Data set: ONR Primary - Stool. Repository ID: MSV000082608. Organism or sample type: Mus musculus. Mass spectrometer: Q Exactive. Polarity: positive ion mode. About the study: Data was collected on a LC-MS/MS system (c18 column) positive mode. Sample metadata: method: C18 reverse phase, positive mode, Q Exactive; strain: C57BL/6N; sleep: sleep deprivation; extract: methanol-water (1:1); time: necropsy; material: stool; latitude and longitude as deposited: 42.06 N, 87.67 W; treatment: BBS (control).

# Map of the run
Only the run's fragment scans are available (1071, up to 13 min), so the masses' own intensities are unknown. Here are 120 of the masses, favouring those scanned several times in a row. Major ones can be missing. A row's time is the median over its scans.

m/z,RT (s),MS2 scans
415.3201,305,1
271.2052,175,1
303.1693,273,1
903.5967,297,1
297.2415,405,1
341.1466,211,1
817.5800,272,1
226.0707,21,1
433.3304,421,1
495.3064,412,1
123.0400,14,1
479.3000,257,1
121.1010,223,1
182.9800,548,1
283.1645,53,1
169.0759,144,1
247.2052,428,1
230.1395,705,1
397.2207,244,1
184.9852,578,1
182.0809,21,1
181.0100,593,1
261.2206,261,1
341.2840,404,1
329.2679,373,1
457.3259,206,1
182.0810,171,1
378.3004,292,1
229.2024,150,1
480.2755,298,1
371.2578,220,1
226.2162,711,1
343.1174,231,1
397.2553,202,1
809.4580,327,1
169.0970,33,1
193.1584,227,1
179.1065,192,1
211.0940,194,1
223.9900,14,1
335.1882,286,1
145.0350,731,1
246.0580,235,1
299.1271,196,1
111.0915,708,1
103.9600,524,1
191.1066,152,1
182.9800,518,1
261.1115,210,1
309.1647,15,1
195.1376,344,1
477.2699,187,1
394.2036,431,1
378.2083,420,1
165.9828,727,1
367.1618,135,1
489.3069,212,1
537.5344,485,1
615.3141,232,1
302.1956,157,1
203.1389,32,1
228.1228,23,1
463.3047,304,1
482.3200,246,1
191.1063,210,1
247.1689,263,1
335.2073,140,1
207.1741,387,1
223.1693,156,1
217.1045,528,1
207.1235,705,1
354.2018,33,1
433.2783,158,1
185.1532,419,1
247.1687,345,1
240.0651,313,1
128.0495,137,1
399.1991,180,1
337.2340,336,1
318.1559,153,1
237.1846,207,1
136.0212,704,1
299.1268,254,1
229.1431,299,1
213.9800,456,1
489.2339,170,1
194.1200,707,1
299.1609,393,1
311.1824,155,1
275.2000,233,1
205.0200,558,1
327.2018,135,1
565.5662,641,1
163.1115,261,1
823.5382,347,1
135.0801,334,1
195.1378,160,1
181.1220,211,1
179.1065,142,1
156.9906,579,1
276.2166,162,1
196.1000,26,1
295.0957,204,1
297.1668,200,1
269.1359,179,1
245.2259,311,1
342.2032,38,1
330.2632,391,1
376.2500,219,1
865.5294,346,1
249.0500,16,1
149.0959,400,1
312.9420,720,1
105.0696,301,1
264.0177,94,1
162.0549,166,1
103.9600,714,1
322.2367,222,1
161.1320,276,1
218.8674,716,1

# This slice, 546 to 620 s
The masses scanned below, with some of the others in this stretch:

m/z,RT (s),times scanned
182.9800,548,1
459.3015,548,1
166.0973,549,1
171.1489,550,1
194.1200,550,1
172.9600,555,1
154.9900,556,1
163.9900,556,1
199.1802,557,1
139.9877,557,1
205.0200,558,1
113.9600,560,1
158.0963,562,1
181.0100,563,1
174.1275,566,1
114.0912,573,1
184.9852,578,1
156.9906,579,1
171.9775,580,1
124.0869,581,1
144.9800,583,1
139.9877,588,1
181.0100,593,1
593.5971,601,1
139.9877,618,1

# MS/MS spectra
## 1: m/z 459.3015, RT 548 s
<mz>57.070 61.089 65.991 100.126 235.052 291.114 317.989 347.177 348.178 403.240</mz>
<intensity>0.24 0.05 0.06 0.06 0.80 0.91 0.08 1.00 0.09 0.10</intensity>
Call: Ion C28H44O3P+, likely [M+H]+ of C28H43O3P; structure open. Confidence 0.89. Likely class: Benzene and substituted derivatives.
Peaks:
  57.070 C4H9+
  235.052 C12H12O3P+
  291.114 C16H20O3P+ loss of C12H24
  347.177 C20H28O3P+ loss of C8H16
  403.240 C24H36O3P+ loss of C4H8
Possible structures for C28H43O3P [M+H]+ (probability):
  49% bis(2,4-ditert-butylphenyl) hydrogen phosphite, CC(C)(C)c1ccc(OP(O)Oc2ccc(C(C)(C)C)cc2C(C)(C)C)c(C(C)(C)C)c1
  3% bis(3,5-ditert-butylphenyl) hydrogen phosphite, CC(C)(C)c1cc(OP(O)Oc2cc(C(C)(C)C)cc(C(C)(C)C)c2)cc(C(C)(C)C)c1
  3% bis(3,4-ditert-butylphenyl) hydrogen phosphite, CC(C)(C)c1ccc(OP(O)Oc2ccc(C(C)(C)C)c(C(C)(C)C)c2)cc1C(C)(C)C
  45% something else

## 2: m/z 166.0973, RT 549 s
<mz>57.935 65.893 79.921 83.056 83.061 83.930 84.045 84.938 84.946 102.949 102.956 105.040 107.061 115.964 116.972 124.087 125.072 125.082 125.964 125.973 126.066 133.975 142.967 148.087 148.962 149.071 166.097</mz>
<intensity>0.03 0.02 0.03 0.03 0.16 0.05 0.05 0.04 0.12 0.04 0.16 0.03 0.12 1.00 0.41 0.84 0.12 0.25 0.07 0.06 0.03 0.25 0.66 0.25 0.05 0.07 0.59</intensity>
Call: Tentative composition C8H12N3O+. A better scan would help confirm this. Some main peaks are unassigned, so the spectrum may be mixed.

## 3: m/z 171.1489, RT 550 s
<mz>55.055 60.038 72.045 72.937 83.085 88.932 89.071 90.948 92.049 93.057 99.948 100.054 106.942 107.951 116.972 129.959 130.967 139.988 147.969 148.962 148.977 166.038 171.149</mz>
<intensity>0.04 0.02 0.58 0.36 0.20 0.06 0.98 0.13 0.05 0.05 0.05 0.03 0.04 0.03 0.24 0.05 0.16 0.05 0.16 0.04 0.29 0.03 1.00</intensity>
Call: Tentatively 3-Cyclohexyl-1,1-dimethylurea, CN(C)C(=O)NC1CCCCC1 (C9H18N2O, [M+H]+). Confidence 0.59.
Peaks:
  55.055 C4H7+ loss of C5H12N2O
  72.045 C3H6NO+ loss of C6H13N
  83.085 C6H11+ loss of C3H8N2O
  89.071 C3H9N2O+ loss of C6H10
  92.049 C6H6N+
  171.149 C9H19N2O+ (precursor)
Possible structures for C9H18N2O [M+H]+ (probability):
  59% 3-Cyclohexyl-1,1-dimethylurea, CN(C)C(=O)NC1CCCCC1
  41% something else

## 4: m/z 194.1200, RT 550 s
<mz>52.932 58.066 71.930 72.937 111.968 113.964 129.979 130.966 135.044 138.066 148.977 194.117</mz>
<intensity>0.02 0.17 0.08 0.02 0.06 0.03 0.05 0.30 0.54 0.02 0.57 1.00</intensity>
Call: Ion C11H16NO2+, likely [M+H]+ of C11H15NO2; structure open.

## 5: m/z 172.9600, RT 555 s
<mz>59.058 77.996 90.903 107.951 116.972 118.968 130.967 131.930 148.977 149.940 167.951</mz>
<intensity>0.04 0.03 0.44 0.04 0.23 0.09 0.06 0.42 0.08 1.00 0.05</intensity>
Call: Likely inorganic or metal-containing ion. Confidence 0.80.

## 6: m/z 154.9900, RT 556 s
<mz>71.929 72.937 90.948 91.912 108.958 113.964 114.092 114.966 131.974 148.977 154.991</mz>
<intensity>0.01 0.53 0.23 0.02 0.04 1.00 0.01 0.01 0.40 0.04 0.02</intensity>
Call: Likely inorganic or metal-containing ion. Confidence 0.80.

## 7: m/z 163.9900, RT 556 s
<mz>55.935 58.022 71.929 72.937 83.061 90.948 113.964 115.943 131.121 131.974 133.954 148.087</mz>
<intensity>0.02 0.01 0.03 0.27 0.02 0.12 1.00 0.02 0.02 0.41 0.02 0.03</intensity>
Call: Likely inorganic or metal-containing ion. Confidence 0.80.

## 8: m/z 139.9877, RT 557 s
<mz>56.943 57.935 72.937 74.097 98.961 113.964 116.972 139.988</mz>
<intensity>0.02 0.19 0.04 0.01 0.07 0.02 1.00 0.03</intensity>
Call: Likely inorganic or metal-containing ion. A better scan would help confirm this. Confidence 0.78.

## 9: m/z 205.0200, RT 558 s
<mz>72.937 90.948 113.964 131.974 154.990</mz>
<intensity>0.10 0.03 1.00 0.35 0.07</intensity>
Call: Likely inorganic or metal-containing ion. Confidence 0.80.

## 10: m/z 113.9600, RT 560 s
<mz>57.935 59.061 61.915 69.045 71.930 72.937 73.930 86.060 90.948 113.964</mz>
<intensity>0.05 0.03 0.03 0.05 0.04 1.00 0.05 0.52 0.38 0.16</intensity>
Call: Likely inorganic or metal-containing ion. Confidence 0.80.

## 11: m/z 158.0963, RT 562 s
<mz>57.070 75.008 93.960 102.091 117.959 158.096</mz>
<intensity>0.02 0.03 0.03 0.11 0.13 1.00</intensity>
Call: Likely inorganic or metal-containing ion. A better scan would help confirm this. Confidence 0.78.

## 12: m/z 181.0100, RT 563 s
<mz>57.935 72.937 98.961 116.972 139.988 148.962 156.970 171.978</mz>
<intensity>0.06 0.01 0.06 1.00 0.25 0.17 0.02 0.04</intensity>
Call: Likely inorganic or metal-containing ion. Confidence 0.80.

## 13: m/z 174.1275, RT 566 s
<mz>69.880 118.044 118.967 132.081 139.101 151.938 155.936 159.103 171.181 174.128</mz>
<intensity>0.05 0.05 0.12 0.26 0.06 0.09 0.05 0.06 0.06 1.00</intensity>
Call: Composition C12H16N+; not identified further.

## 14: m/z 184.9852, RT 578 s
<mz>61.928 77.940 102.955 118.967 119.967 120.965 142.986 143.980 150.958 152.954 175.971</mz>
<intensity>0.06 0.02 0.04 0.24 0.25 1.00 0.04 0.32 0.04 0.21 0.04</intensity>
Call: Likely inorganic or metal-containing ion. Confidence 0.80.

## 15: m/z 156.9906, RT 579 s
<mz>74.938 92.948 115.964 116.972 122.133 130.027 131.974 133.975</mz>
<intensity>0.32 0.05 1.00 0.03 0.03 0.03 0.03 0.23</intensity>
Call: Likely inorganic or metal-containing ion. Confidence 0.80.

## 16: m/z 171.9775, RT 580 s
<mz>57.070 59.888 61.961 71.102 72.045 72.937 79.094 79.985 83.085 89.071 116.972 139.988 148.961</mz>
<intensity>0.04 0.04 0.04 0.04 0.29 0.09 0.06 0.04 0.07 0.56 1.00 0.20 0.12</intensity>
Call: No annotation.

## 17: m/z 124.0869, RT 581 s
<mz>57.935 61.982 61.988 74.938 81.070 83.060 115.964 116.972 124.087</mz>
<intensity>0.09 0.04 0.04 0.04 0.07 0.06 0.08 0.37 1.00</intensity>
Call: Likely inorganic or metal-containing ion. Confidence 0.80.

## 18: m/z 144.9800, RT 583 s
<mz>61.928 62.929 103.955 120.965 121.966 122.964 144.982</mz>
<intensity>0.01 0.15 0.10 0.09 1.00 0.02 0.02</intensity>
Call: Likely inorganic or metal-containing ion. Confidence 0.80.

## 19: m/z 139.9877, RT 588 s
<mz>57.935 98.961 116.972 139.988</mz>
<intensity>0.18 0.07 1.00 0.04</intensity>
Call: Likely inorganic or metal-containing ion. Confidence 0.80.

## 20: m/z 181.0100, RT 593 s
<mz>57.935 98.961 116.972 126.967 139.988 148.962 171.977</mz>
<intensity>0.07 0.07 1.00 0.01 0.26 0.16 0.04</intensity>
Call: Likely inorganic or metal-containing ion. Confidence 0.80.

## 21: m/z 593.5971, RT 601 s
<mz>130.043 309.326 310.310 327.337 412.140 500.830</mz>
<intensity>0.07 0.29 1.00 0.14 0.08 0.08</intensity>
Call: [M+H]+ of C38H76N2O2; probably CCCCCCCCCCCCCCCCCC(=O)NCCNC(=O)CCCCCCCCCCCCCCCCC or a near isomer. Confidence 0.74. Likely class: Fatty Acyls.
Peaks:
  309.326 C20H41N2+
  310.310 C20H40NO+
  327.337 C20H43N2O+

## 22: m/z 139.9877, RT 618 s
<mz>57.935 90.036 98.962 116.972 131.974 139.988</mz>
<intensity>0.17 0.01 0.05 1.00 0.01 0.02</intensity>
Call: Likely inorganic or metal-containing ion. Confidence 0.80.

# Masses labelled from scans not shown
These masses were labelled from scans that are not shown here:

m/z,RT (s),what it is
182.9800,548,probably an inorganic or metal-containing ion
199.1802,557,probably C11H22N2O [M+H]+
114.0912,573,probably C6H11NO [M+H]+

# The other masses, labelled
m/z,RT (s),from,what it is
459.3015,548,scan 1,probably C28H43O3P [M+H]+
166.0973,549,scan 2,tentatively C8H12N3O+ (the spectrum may be mixed)
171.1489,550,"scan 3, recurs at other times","tentatively 3-Cyclohexyl-1,1-dimethylurea, C9H18N2O [M+H]+ (perhaps background, or a peak's tail)"
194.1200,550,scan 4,probably C11H15NO2 [M+H]+
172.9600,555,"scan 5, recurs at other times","probably an inorganic or metal-containing ion (perhaps background, or a peak's tail)"
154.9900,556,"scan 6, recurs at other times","probably an inorganic or metal-containing ion (perhaps background, or a peak's tail)"
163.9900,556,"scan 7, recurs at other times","probably an inorganic or metal-containing ion (perhaps background, or a peak's tail)"
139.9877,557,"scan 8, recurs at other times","probably an inorganic or metal-containing ion (perhaps background, or a peak's tail)"
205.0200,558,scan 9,probably an inorganic or metal-containing ion
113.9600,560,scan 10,probably an inorganic or metal-containing ion
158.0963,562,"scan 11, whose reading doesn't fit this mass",unknown
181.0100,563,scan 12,probably an inorganic or metal-containing ion
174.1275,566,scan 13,probably C12H16N+
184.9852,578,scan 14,probably an inorganic or metal-containing ion
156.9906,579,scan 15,probably an inorganic or metal-containing ion
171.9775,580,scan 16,unknown
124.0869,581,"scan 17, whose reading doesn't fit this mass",unknown
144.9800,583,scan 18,probably an inorganic or metal-containing ion
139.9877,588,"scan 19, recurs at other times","probably an inorganic or metal-containing ion (perhaps background, or a peak's tail)"
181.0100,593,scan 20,probably an inorganic or metal-containing ion
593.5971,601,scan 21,"likely CCCCCCCCCCCCCCCCCC(=O)NCCNC(=O)CCCCCCCCCCCCCCCCC or an isomer, C38H76N2O2 [M+H]+, usually a lab contaminant"
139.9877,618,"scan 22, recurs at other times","probably an inorganic or metal-containing ion (perhaps background, or a peak's tail)"